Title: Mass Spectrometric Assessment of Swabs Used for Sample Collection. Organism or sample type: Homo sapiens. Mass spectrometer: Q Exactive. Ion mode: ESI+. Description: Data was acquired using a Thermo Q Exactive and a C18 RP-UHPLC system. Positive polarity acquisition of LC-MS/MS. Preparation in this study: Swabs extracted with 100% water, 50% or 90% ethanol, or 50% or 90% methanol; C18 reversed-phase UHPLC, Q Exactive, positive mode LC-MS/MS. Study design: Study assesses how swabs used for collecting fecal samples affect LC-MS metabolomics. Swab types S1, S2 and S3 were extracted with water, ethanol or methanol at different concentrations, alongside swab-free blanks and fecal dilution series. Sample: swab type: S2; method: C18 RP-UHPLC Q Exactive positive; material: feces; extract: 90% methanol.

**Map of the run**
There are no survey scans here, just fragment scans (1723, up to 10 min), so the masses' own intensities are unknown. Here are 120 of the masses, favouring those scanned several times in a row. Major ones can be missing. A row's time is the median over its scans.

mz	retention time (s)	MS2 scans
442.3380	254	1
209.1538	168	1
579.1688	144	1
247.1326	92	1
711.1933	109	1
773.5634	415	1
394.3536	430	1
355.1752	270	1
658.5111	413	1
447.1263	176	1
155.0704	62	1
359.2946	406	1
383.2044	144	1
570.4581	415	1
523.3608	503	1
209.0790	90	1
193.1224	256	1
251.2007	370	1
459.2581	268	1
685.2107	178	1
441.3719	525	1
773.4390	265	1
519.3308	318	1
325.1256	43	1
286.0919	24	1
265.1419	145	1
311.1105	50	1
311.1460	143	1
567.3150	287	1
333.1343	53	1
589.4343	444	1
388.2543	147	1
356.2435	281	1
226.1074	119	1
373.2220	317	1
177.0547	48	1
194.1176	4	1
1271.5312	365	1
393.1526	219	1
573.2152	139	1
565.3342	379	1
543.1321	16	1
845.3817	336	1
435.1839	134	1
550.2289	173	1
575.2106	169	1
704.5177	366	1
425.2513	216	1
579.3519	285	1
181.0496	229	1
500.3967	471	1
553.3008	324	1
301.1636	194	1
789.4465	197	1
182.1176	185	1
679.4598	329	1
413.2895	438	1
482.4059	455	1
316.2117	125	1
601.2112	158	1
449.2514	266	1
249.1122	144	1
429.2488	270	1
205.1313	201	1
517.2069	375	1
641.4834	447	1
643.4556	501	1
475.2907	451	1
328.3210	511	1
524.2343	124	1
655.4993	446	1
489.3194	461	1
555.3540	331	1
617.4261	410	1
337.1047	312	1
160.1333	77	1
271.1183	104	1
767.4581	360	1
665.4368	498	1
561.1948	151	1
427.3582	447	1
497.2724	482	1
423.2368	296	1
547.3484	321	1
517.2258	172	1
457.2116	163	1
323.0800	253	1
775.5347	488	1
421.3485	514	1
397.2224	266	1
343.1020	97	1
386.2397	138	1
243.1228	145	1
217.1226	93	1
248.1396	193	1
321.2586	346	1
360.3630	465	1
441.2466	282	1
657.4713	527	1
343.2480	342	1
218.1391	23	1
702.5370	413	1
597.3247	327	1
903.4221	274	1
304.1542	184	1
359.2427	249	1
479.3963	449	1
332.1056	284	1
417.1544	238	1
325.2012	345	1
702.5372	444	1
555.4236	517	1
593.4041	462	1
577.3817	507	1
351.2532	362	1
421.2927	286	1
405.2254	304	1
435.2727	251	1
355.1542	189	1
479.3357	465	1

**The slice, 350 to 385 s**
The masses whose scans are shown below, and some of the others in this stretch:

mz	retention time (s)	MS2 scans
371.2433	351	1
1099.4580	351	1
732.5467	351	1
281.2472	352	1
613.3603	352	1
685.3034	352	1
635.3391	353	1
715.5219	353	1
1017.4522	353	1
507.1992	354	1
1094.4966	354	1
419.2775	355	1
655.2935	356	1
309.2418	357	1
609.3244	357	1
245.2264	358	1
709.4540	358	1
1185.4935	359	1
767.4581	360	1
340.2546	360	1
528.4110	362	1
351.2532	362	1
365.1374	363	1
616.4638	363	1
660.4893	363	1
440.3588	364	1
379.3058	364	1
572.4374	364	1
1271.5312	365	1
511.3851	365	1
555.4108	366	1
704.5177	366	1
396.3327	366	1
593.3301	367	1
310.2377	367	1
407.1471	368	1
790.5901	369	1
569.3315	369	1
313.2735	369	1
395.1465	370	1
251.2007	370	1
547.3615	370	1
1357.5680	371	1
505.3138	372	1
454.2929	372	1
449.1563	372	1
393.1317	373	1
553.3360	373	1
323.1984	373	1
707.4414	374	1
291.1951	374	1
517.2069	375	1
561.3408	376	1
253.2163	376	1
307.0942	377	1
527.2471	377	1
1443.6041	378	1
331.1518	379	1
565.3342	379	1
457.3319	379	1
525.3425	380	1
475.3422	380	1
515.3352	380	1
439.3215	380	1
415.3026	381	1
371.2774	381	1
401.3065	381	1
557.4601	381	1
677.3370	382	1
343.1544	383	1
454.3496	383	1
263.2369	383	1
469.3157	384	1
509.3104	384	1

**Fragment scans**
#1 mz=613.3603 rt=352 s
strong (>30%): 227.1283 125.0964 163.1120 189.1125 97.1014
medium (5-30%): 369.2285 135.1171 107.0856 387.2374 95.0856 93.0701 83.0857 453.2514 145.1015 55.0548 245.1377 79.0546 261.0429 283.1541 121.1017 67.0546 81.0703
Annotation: Ion C32H53O11+, likely [M+H]+ of C32H52O11; structure open. Estimated probability 0.92.
Peak formulas, by exact mass:
  55.0548 = C4H7+
  67.0546 = C5H7+
  79.0546 = C6H7+
  81.0703 = C6H9+
  83.0857 = C6H11+
  93.0701 = C7H9+
  95.0856 = C7H11+
  97.1014 = C7H13+
  107.0856 = C8H11+
  121.1017 = C9H13+
  125.0964 = C8H13O+
  135.1171 = C10H15+
  145.1015 = C11H13+
  163.1120 = C11H15O+
  189.1125 = C9H17O4+
  227.1283 = C12H19O4+
  283.1541 = C15H23O5+
  369.2285 = C20H33O6+
  387.2374 = C20H35O7+

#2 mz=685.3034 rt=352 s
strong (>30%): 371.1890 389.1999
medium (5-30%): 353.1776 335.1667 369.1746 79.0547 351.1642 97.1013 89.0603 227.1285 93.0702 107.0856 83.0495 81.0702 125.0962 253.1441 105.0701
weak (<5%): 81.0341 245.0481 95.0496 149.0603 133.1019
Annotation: Low-mass fragments fit 125.0962 C8H13O+, 107.0856 C8H11+, 105.0701 C8H9+, 97.1013 C7H13+, 93.0702 C7H9+, 89.0603 C4H9O2+, 83.0495 C5H7O+, 81.0702 C6H9+, 79.0547 C6H7+.

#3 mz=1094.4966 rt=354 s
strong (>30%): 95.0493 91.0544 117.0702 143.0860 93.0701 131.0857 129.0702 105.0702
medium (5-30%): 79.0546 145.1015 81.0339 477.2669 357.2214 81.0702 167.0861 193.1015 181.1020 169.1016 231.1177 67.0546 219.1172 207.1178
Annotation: Low-mass fragments fit 169.1016 C13H13+, 145.1015 C11H13+, 143.0860 C11H11+, 131.0857 C10H11+, 129.0702 C10H9+, 117.0702 C9H9+, 105.0702 C8H9+, 95.0493 C6H7O+, 93.0701 C7H9+, 91.0544 C7H7+, 81.0702 C6H9+, 81.0339 C5H5O+, 79.0546 C6H7+, 67.0546 C5H7+. Often a marker: 91.0544 (benzyl or tropylium); isomers are possible.

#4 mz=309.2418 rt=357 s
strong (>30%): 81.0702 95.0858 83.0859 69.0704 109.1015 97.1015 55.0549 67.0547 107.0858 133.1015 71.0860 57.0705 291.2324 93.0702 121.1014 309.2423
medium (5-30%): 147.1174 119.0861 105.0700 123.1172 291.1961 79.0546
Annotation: Composition C19H33O3+; not identified further. Estimated probability 1.00.
Peak formulas, by exact mass:
  55.0549 = C4H7+
  57.0705 = C4H9+
  67.0547 = C5H7+
  69.0704 = C5H9+
  71.0860 = C5H11+
  79.0546 = C6H7+
  81.0702 = C6H9+
  83.0859 = C6H11+
  93.0702 = C7H9+
  95.0858 = C7H11+
  97.1015 = C7H13+
  105.0700 = C8H9+
  107.0858 = C8H11+
  109.1015 = C8H13+
  119.0861 = C9H11+
  121.1014 = C9H13+
  123.1172 = C9H15+
  133.1015 = C10H13+
  147.1174 = C11H15+
  291.2324 = C19H31O2+
  309.2423 = C19H33O3+ precursor

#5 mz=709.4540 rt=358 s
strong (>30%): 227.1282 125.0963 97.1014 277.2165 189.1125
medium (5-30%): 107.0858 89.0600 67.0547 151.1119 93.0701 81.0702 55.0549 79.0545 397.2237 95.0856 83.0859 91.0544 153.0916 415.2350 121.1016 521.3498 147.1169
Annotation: Low-mass fragments fit 153.0916 C9H13O2+, 151.1119 C10H15O+, 147.1169 C11H15+, 125.0963 C8H13O+, 121.1016 C9H13+, 107.0858 C8H11+, 97.1014 C7H13+, 95.0856 C7H11+, 93.0701 C7H9+, 91.0544 C7H7+, 89.0600 C4H9O2+, 83.0859 C6H11+, 81.0702 C6H9+, 79.0545 C6H7+, 67.0547 C5H7+, 55.0549 C4H7+. Often a marker: 91.0544 (benzyl or tropylium), 89.0600 (polyethylene glycol unit); isomers are possible. Tentative formulas, best first: C39H65O11+, score 0.26.

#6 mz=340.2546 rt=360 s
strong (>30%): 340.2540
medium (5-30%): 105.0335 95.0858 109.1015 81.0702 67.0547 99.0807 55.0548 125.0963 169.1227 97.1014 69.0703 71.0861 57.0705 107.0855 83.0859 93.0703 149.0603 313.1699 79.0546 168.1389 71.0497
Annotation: Low-mass fragments fit 125.0963 C8H13O+, 109.1015 C8H13+, 107.0855 C8H11+, 99.0807 C6H11O+, 97.1014 C7H13+, 95.0858 C7H11+, 93.0703 C7H9+, 83.0859 C6H11+, 81.0702 C6H9+, 79.0546 C6H7+, 71.0861 C5H11+, 71.0497 C4H7O+, 69.0703 C5H9+, 67.0547 C5H7+, 57.0705 C4H9+, 55.0548 C4H7+.

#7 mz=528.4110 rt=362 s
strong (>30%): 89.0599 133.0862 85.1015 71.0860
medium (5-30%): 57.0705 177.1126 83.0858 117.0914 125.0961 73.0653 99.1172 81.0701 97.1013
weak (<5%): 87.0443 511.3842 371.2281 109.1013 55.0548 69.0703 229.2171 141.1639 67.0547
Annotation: [M+NH4]+ of C26H54O9; probably CCCCCCCCCCOCCOCCOCCOCCOCCOCCOCCOCCO or a near isomer. Estimated probability 0.70. Likely class: Organooxygen compounds.
Peak formulas, by exact mass:
  57.0705 = C4H9+
  71.0860 = C5H11+
  73.0653 = C4H9O+
  81.0701 = C6H9+
  83.0858 = C6H11+
  85.1015 = C6H13+
  87.0443 = C4H7O2+
  89.0599 = C4H9O2+
  97.1013 = C7H13+
  99.1172 = C7H15+
  117.0914 = C6H13O2+
  125.0961 = C8H13O+
  133.0862 = C6H13O3+
  177.1126 = C8H17O4+
  371.2281 = C16H35O9+
  511.3842 = C26H55O9+

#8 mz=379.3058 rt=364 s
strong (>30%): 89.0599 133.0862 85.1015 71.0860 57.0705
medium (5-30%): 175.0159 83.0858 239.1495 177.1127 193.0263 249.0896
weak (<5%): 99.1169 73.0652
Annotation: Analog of Laureth-5 (CCCCCCCCCCCCOCCOCCOCCOCCOCCO); mass difference -28.0313, -C2H4. Likely C20H42O6, observed as [M+H]+. Likely change: C2H4 fewer (chain two carbons shorter). The scaffold is a hypothesis.
Peak formulas, by exact mass:
  57.0705 = C4H9+
  71.0860 = C5H11+
  73.0652 = C4H9O+
  83.0858 = C6H11+
  85.1015 = C6H13+
  89.0599 = C4H9O2+
  99.1169 = C7H15+
  133.0862 = C6H13O3+
  177.1127 = C8H17O4+
  239.1495 = C10H23O6+

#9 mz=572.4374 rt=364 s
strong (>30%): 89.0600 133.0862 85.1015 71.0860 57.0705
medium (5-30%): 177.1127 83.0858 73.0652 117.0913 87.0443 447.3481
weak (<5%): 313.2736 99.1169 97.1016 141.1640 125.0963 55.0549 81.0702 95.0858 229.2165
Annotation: Tentatively CCCCCCCCCCOCCOCCOCCOCCOCCOCCOCCOCCOCCO or a related isomer (C28H58O10, [M+NH4]+). Estimated probability 0.53. Likely class: Organooxygen compounds.
Peak formulas, by exact mass:
  57.0705 = C4H9+
  71.0860 = C5H11+
  73.0652 = C4H9O+
  83.0858 = C6H11+
  85.1015 = C6H13+
  87.0443 = C4H7O2+
  89.0600 = C4H9O2+
  97.1016 = C7H13+
  99.1169 = C7H15+
  117.0913 = C6H13O2+
  125.0963 = C8H13O+
  133.0862 = C6H13O3+
  141.1640 = C10H21+
  177.1127 = C8H17O4+
  313.2736 = C19H37O3+

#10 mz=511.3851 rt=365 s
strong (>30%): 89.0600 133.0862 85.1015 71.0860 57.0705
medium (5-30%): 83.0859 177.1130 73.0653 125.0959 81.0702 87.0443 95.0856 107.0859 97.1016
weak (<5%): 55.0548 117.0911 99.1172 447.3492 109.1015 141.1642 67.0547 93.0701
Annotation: Comes out with scan 7, and the two masses fit one molecule, C26H54O9, as [M+NH4]+ there and [M+H]+ here. So this ion is probably C26H55O9+.
Peak formulas, by exact mass:
  55.0548 = C4H7+
  57.0705 = C4H9+
  71.0860 = C5H11+
  73.0653 = C4H9O+
  81.0702 = C6H9+
  83.0859 = C6H11+
  85.1015 = C6H13+
  87.0443 = C4H7O2+
  89.0600 = C4H9O2+
  95.0856 = C7H11+
  97.1016 = C7H13+
  99.1172 = C7H15+
  107.0859 = C8H11+
  117.0911 = C6H13O2+
  125.0959 = C8H13O+
  133.0862 = C6H13O3+
  177.1130 = C8H17O4+
Chance of each structure for C26H54O9 [M+H]+:
  CCCCCCCCCCOCCOCCOCCOCCOCCOCCOCCOCCO, p=43%
  other, p=57%

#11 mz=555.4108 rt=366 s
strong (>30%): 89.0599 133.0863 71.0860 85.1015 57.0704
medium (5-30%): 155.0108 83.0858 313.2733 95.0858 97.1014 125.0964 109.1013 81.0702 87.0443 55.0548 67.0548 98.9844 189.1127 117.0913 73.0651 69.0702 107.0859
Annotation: Comes out with scan 9, and together they fit one molecule, C28H58O10, as [M+NH4]+ there and [M+H]+ here. That would make the ion C28H59O10+.
Peak formulas, by exact mass:
  55.0548 = C4H7+
  57.0704 = C4H9+
  67.0548 = C5H7+
  69.0702 = C5H9+
  71.0860 = C5H11+
  73.0651 = C4H9O+
  81.0702 = C6H9+
  83.0858 = C6H11+
  85.1015 = C6H13+
  87.0443 = C4H7O2+
  89.0599 = C4H9O2+
  95.0858 = C7H11+
  97.1014 = C7H13+
  107.0859 = C8H11+
  109.1013 = C8H13+
  117.0913 = C6H13O2+
  125.0964 = C8H13O+
  133.0863 = C6H13O3+
  189.1127 = C9H17O4+
Chance of each structure for C28H58O10 [M+H]+:
  CCCCCCCCCCOCCOCCOCCOCCOCCOCCOCCOCCOCCO, p=52%
  CC(C)CCCCCCCOCCOCCOCCOCCOCCOCCOCCOCCOCCO, p=6%
  other, p=42%

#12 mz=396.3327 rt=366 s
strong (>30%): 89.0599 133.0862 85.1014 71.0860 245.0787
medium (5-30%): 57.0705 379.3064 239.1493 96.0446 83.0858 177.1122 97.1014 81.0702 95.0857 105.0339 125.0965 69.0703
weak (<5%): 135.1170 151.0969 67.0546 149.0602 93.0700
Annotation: Elutes with scan 8, and together they fit one molecule, C20H42O6, as [M+H]+ there and [M+NH4]+ here. The ion is then C20H46NO6+.
Peak formulas, by exact mass:
  57.0705 = C4H9+
  67.0546 = C5H7+
  69.0703 = C5H9+
  71.0860 = C5H11+
  81.0702 = C6H9+
  83.0858 = C6H11+
  85.1014 = C6H13+
  89.0599 = C4H9O2+
  93.0700 = C7H9+
  95.0857 = C7H11+
  97.1014 = C7H13+
  105.0339 = C7H5O+
  125.0965 = C8H13O+
  133.0862 = C6H13O3+
  135.1170 = C10H15+
  151.0969 = C6H15O4+
  177.1122 = C8H17O4+
  239.1493 = C10H23O6+
  379.3064 = C20H43O6+
Chance of each structure for C20H42O6 [M+NH4]+:
  2-[2-[2-[2-(2-decoxyethoxy)ethoxy]ethoxy]ethoxy]ethanol, CCCCCCCCCCOCCOCCOCCOCCOCCO, p=52%
  CCCCC(C)CCCCOCCOCCOCCOCCOCCO, p=6%
  CCCCCCC(C)CCOCCOCCOCCOCCOCCO, p=5%
  CC(C)CCCCCCCOCCOCCOCCOCCOCCO, p=4%
  CCCCCC(C)CCCOCCOCCOCCOCCOCCO, p=4%
  other, p=29%

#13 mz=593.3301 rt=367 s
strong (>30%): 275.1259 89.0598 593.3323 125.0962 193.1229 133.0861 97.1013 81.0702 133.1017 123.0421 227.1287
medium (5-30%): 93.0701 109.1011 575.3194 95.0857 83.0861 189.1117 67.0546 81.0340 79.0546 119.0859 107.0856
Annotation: Neutral losses: H2O to 575.3194. Low-mass fragments fit 133.1017 C10H13+, 133.0861 C6H13O3+, 125.0962 C8H13O+, 119.0859 C9H11+, 109.1011 C8H13+, 107.0856 C8H11+, 97.1013 C7H13+, 95.0857 C7H11+, 93.0701 C7H9+, 89.0598 C4H9O2+, 83.0861 C6H11+, 81.0702 C6H9+, 81.0340 C5H5O+, 79.0546 C6H7+, 67.0546 C5H7+. Often a marker: 133.0861 (polyethylene glycol unit), 89.0598 (polyethylene glycol unit); isomers are possible. Tentative formulas, best first: C30H50NaO10+, score 0.23.

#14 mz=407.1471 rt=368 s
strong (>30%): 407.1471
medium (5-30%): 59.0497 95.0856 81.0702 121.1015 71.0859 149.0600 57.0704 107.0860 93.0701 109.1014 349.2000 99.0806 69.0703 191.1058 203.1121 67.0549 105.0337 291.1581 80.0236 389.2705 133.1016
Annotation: Best ion formula, uncertain: C22H24NaO6+. Estimated probability 0.57.
Peak formulas, by exact mass:
  57.0704 = C4H9+
  59.0497 = C3H7O+
  67.0549 = C5H7+
  69.0703 = C5H9+
  71.0859 = C5H11+
  81.0702 = C6H9+
  93.0701 = C7H9+
  95.0856 = C7H11+
  99.0806 = C6H11O+
  105.0337 = C7H5O+
  107.0860 = C8H11+
  109.1014 = C8H13+
  121.1015 = C9H13+
  133.1016 = C10H13+
  149.0600 = C9H9O2+
  407.1471 = C22H24NaO6+ precursor

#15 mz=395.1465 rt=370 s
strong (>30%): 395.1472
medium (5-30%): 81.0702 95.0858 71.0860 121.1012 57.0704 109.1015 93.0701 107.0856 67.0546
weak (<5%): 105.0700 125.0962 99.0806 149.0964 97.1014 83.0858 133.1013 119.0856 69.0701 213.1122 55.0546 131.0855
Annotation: Level 3: related to the [M+Na]+ ion of Gibberellin A4&A7, C=C1CC23CC1CCC2C12C=CC(O)C(C)(C(=O)O1)C2C3C(=O)O, with +C2H2O (+42.0106 Da). Ion C21H24NaO6+, neutral C21H24O6. Treat the relationship as a lead only.
Peak formulas, by exact mass:
  55.0546 = C4H7+
  57.0704 = C4H9+
  67.0546 = C5H7+
  69.0701 = C5H9+
  71.0860 = C5H11+
  81.0702 = C6H9+
  83.0858 = C6H11+
  93.0701 = C7H9+
  95.0858 = C7H11+
  97.1014 = C7H13+
  99.0806 = C6H11O+
  105.0700 = C8H9+
  107.0856 = C8H11+
  109.1015 = C8H13+
  119.0856 = C9H11+
  121.1012 = C9H13+
  125.0962 = C8H13O+
  131.0855 = C10H11+
  133.1013 = C10H13+
  149.0964 = C10H13O+
  395.1472 = C21H24NaO6+ precursor

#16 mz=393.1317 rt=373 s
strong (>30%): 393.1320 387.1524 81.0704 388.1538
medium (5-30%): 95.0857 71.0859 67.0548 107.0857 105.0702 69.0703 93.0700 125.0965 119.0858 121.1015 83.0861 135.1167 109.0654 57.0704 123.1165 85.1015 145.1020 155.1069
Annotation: Low-mass fragments fit 155.1069 C9H15O2+, 145.1020 C11H13+, 135.1167 C10H15+, 125.0965 C8H13O+, 123.1165 C9H15+, 121.1015 C9H13+, 119.0858 C9H11+, 109.0654 C7H9O+, 107.0857 C8H11+, 105.0702 C8H9+, 95.0857 C7H11+, 93.0700 C7H9+, 85.1015 C6H13+, 83.0861 C6H11+, 81.0704 C6H9+, 71.0859 C5H11+, 69.0703 C5H9+, 67.0548 C5H7+, 57.0704 C4H9+.

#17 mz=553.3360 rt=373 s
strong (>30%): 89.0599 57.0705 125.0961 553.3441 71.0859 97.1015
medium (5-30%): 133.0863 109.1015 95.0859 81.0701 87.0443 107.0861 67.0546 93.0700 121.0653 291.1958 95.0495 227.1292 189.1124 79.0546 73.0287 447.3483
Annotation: Best ion formula, uncertain: C28H50NaO9+.
Peak formulas, by exact mass:
  57.0705 = C4H9+
  67.0546 = C5H7+
  71.0859 = C5H11+
  73.0287 = C3H5O2+
  79.0546 = C6H7+
  81.0701 = C6H9+
  87.0443 = C4H7O2+
  89.0599 = C4H9O2+
  93.0700 = C7H9+
  95.0495 = C6H7O+
  95.0859 = C7H11+
  97.1015 = C7H13+
  107.0861 = C8H11+
  109.1015 = C8H13+
  121.0653 = C8H9O+
  125.0961 = C8H13O+
  133.0863 = C6H13O3+
  189.1124 = C9H17O4+
  291.1958 = C18H27O3+

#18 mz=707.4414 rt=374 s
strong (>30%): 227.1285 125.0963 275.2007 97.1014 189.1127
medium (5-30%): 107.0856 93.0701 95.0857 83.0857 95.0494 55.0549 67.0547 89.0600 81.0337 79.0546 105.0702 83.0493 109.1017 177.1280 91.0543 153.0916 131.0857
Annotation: Low-mass fragments fit 153.0916 C9H13O2+, 131.0857 C10H11+, 125.0963 C8H13O+, 109.1017 C8H13+, 107.0856 C8H11+, 105.0702 C8H9+, 97.1014 C7H13+, 95.0857 C7H11+, 95.0494 C6H7O+, 93.0701 C7H9+, 91.0543 C7H7+, 89.0600 C4H9O2+, 83.0857 C6H11+, 83.0493 C5H7O+, 81.0337 C5H5O+, 79.0546 C6H7+, 67.0547 C5H7+, 55.0549 C4H7+. Often a marker: 89.0600 (polyethylene glycol unit); isomers are possible. Tentative formulas, best first: C32H67O16+, score 0.20; C43H64O6P+, score 0.10.

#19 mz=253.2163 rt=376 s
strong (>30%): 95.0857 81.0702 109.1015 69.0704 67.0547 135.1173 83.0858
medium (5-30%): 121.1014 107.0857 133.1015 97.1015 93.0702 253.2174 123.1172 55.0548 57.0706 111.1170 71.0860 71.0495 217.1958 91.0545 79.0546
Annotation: Composition C16H29O2+; not identified further. Estimated probability 1.00. Likely class: Fatty Acyls.
Peak formulas, by exact mass:
  55.0548 = C4H7+
  57.0706 = C4H9+
  67.0547 = C5H7+
  69.0704 = C5H9+
  71.0495 = C4H7O+
  71.0860 = C5H11+
  79.0546 = C6H7+
  81.0702 = C6H9+
  83.0858 = C6H11+
  91.0545 = C7H7+
  93.0702 = C7H9+
  95.0857 = C7H11+
  97.1015 = C7H13+
  107.0857 = C8H11+
  109.1015 = C8H13+
  111.1170 = C8H15+
  121.1014 = C9H13+
  123.1172 = C9H15+
  133.1015 = C10H13+
  135.1173 = C10H15+
  217.1958 = C16H25+
  253.2174 = C16H29O2+ precursor

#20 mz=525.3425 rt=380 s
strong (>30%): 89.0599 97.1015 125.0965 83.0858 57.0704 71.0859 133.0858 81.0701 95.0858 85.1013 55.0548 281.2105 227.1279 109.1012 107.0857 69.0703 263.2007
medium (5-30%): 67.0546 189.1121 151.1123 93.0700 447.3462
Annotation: Tentative formulas, best first: C29H49O8+, score 0.82. Assuming C29H49O8+: peaks explained: 447.3462 C28H47O4+, 281.2105 C17H29O3+, 263.2007 C17H27O2+, 227.1279 C12H19O4+, 189.1121 C9H17O4+, 151.1123 C10H15O+, 125.0965 C8H13O+, 109.1012 C8H13+, 107.0857 C8H11+, 97.1015 C7H13+, 95.0858 C7H11+, 93.0700 C7H9+, 85.1013 C6H13+, 83.0858 C6H11+, 81.0701 C6H9+, 71.0859 C5H11+, 69.0703 C5H9+, 67.0546 C5H7+, 57.0704 C4H9+, 55.0548 C4H7+.

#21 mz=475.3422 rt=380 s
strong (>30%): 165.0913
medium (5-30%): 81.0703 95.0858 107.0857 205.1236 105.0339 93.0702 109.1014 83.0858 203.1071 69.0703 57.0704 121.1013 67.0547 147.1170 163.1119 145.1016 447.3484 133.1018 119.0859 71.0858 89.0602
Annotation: Composition C29H47O5+; not identified further. Estimated probability 0.99. Likely class: Prenol lipids.
Peak formulas, by exact mass:
  57.0704 = C4H9+
  67.0547 = C5H7+
  69.0703 = C5H9+
  71.0858 = C5H11+
  81.0703 = C6H9+
  83.0858 = C6H11+
  93.0702 = C7H9+
  95.0858 = C7H11+
  105.0339 = C7H5O+
  107.0857 = C8H11+
  109.1014 = C8H13+
  119.0859 = C9H11+
  121.1013 = C9H13+
  133.1018 = C10H13+
  145.1016 = C11H13+
  147.1170 = C11H15+
  163.1119 = C11H15O+
  165.0913 = C10H13O2+
  203.1071 = C13H15O2+
  205.1236 = C13H17O2+
  447.3484 = C28H47O4+

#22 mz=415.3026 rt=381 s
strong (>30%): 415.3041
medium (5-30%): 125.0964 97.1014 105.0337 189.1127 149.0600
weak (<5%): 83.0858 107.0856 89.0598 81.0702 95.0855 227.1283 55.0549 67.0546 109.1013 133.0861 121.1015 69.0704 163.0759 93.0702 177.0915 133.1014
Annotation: Tentatively 2-[2-[2-[2-(2-undecoxyethoxy)ethoxy]ethoxy]ethoxy]ethanol, CCCCCCCCCCCOCCOCCOCCOCCOCCO or a related isomer (C21H44O6, [M+Na]+). Another ion of the same compound would help confirm this. Estimated probability 0.52.
Peak formulas, by exact mass:
  55.0549 = C4H7+
  67.0546 = C5H7+
  69.0704 = C5H9+
  81.0702 = C6H9+
  83.0858 = C6H11+
  93.0702 = C7H9+
  95.0855 = C7H11+
  97.1014 = C7H13+
  105.0337 = C7H5O+
  107.0856 = C8H11+
  109.1013 = C8H13+
  121.1015 = C9H13+
  125.0964 = C8H13O+
  133.1014 = C10H13+
  189.1127 = C9H17O4+
  415.3041 = C21H44NaO6+ precursor

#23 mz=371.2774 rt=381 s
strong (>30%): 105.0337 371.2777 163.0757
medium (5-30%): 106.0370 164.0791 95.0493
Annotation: Best ion formula, uncertain: C21H39O5+. Another ion of the same compound would help confirm this. Estimated probability 0.74.
Peak formulas, by exact mass:
  95.0493 = C6H7O+
  105.0337 = C7H5O+
  163.0757 = C10H11O2+
  371.2777 = C21H39O5+ precursor

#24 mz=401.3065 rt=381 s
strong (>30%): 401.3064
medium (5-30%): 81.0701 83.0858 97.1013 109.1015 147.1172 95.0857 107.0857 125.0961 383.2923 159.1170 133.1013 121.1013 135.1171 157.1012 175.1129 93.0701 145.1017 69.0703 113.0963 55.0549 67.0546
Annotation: Best ion formula, uncertain: C26H41O3+. Estimated probability 0.88.
Peak formulas, by exact mass:
  55.0549 = C4H7+
  67.0546 = C5H7+
  69.0703 = C5H9+
  81.0701 = C6H9+
  83.0858 = C6H11+
  93.0701 = C7H9+
  95.0857 = C7H11+
  97.1013 = C7H13+
  107.0857 = C8H11+
  109.1015 = C8H13+
  113.0963 = C7H13O+
  121.1013 = C9H13+
  125.0961 = C8H13O+
  133.1013 = C10H13+
  135.1171 = C10H15+
  145.1017 = C11H13+
  147.1172 = C11H15+
  157.1012 = C12H13+
  159.1170 = C12H15+
  175.1129 = C12H15O+
  401.3064 = C26H41O3+ precursor
Chance of each structure for C26H40O3 [M+H]+:
  Inecalcitol, CC(CC#CC(C)(C)O)C1CCC2C(=CC=C3CC(O)CC(O)C3)CCCC21C, p=21%
  CCC(=O)CCC(C)C1CCC2C3C(=O)C=C4CC(O)CCC4(C)C3CCC12C (in silico), p=5%
  CC(=O)C(C)CC(C)C1CCC2C3C(=O)CC4CC(=O)CCC4(C)C3CCC12C, p=5%
  CC=C1C(=O)C2C(CCC3(C)C(C(C)CCC=O)CCC23)C2(C)CCC(O)CC12, p=4%
  other, p=65%

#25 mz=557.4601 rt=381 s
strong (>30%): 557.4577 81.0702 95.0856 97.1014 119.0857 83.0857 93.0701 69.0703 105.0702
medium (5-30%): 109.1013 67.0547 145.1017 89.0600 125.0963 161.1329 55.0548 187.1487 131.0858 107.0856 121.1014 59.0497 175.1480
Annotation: Low-mass fragments fit 161.1329 C12H17+, 145.1017 C11H13+, 131.0858 C10H11+, 125.0963 C8H13O+, 121.1014 C9H13+, 119.0857 C9H11+, 109.1013 C8H13+, 107.0856 C8H11+, 105.0702 C8H9+, 97.1014 C7H13+, 95.0856 C7H11+, 93.0701 C7H9+, 89.0600 C4H9O2+, 83.0857 C6H11+, 81.0702 C6H9+, 69.0703 C5H9+, 67.0547 C5H7+, 59.0497 C3H7O+, 55.0548 C4H7+. Often a marker: 89.0600 (polyethylene glycol unit); isomers are possible.

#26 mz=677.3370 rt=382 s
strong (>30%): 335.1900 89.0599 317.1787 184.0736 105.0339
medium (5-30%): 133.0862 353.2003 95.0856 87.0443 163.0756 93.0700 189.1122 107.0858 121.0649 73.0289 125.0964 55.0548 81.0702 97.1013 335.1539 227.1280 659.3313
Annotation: Low-mass fragments fit 133.0862 C6H13O3+, 125.0964 C8H13O+, 121.0649 C8H9O+, 107.0858 C8H11+, 97.1013 C7H13+, 95.0856 C7H11+, 93.0700 C7H9+, 89.0599 C4H9O2+, 87.0443 C4H7O2+, 81.0702 C6H9+, 73.0289 C3H5O2+, 55.0548 C4H7+. Often a marker: 133.0862 (polyethylene glycol unit), 89.0599 (polyethylene glycol unit); isomers are possible. Tentative formulas, best first: C36H53O10S+, score 0.11.

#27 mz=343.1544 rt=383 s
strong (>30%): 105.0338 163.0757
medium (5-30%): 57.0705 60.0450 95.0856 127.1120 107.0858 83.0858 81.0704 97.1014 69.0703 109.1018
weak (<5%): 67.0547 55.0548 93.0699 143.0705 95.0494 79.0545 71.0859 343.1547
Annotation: Composition C20H23O5+; not identified further. Estimated probability 0.99. Likely class: Benzene and substituted derivatives.
Peak formulas, by exact mass:
  55.0548 = C4H7+
  57.0705 = C4H9+
  67.0547 = C5H7+
  69.0703 = C5H9+
  81.0704 = C6H9+
  83.0858 = C6H11+
  93.0699 = C7H9+
  95.0856 = C7H11+
  97.1014 = C7H13+
  105.0338 = C7H5O+
  107.0858 = C8H11+
  109.1018 = C8H13+
  127.1120 = C8H15O+
  143.0705 = C7H11O3+
  163.0757 = C10H11O2+
  343.1547 = C20H23O5+ precursor

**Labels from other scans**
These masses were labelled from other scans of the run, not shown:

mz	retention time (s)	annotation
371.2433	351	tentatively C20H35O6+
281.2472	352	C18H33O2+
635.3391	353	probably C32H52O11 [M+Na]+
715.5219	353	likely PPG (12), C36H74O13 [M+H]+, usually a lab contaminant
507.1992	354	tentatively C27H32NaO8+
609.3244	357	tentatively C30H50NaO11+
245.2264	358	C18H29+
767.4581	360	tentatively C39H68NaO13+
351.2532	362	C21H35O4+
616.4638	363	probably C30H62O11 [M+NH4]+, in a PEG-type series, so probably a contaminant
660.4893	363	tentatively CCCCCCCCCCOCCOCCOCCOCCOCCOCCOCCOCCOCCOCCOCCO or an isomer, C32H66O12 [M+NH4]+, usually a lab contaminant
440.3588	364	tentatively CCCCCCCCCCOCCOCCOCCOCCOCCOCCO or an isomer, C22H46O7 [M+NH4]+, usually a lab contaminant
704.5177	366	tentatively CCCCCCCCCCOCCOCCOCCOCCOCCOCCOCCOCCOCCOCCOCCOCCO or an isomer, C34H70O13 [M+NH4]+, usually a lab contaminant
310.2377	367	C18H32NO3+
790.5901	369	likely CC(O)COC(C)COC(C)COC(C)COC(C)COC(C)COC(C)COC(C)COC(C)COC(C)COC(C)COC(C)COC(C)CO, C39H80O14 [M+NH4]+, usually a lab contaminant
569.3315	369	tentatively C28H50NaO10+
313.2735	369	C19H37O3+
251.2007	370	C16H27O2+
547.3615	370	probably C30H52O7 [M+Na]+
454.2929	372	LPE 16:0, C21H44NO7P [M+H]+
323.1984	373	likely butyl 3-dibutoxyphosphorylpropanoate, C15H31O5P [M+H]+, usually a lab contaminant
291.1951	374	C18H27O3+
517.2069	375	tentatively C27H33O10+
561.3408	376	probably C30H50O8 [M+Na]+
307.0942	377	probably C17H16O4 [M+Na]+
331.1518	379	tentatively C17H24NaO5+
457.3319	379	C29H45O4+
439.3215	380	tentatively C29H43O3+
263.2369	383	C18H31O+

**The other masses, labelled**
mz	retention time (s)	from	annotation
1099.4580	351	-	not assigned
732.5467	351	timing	probably [M+NH4]+ of the molecule that gives 715.5219 (likely PPG (12)), usually a lab contaminant
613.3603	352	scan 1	probably C32H52O11 [M+H]+
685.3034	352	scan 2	not assigned
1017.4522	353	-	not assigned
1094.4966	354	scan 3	not assigned
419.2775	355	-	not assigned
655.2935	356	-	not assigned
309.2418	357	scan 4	C19H33O3+
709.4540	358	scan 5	not assigned
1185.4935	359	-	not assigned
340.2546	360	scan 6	not assigned
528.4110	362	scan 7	likely CCCCCCCCCCOCCOCCOCCOCCOCCOCCOCCOCCO or an isomer, C26H54O9 [M+NH4]+, usually a lab contaminant
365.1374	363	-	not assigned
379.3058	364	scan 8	probably C20H42O6 [M+H]+, in a PEG-type series, so probably a contaminant
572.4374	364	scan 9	tentatively CCCCCCCCCCOCCOCCOCCOCCOCCOCCOCCOCCOCCO or an isomer, C28H58O10 [M+NH4]+, usually a lab contaminant
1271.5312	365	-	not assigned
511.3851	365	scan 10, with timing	probably [M+H]+ of the molecule that gives 528.4110 (likely CCCCCCCCCCOCCOCCOCCOCCOCCOCCOCCOCCO or an isomer), usually a lab contaminant
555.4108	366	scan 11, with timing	probably [M+H]+ of the molecule that gives 572.4374 (tentatively CCCCCCCCCCOCCOCCOCCOCCOCCOCCOCCOCCOCCO or an isomer), usually a lab contaminant
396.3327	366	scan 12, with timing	probably [M+NH4]+ of the molecule that gives 379.3058 (C20H42O6), in a PEG-type series, so probably a contaminant
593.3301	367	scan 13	not assigned
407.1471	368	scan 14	tentatively C22H24NaO6+
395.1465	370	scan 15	probably C21H24O6 [M+Na]+
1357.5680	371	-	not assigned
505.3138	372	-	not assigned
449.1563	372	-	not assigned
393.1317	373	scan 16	not assigned
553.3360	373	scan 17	tentatively C28H50NaO9+
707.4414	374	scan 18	not assigned
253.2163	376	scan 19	C16H29O2+
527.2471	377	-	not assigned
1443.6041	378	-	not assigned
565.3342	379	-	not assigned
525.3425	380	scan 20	not assigned
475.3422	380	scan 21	C29H47O5+
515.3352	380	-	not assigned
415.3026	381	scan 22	tentatively 2-[2-[2-[2-(2-undecoxyethoxy)ethoxy]ethoxy]ethoxy]ethanol or an isomer, C21H44O6 [M+Na]+, usually a lab contaminant
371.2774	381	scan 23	tentatively C21H39O5+
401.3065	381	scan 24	tentatively C26H41O3+
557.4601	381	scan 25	not assigned
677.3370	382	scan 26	not assigned
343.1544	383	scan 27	C20H23O5+
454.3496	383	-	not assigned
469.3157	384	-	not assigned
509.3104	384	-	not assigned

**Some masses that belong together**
- At 353 s, 2 masses probably come from one molecule, likely PPG (12) (C36H74O13), usually a lab contaminant: 715.5219 [M+H]+ and 732.5467 [M+NH4]+.
- At 362 s, 2 masses probably come from one molecule, likely CCCCCCCCCCOCCOCCOCCOCCOCCOCCOCCOCCO or an isomer (C26H54O9), usually a lab contaminant: 528.4110 [M+NH4]+ and 511.3851 [M+H]+.
- At 364 s, 2 masses probably come from one molecule, C20H42O6, in a PEG-type series, so probably a contaminant: 379.3058 [M+H]+ and 396.3327 [M+NH4]+.
- At 364 s, 2 masses probably come from one molecule, tentatively CCCCCCCCCCOCCOCCOCCOCCOCCOCCOCCOCCOCCO or an isomer (C28H58O10), usually a lab contaminant: 572.4374 [M+NH4]+ and 555.4108 [M+H]+.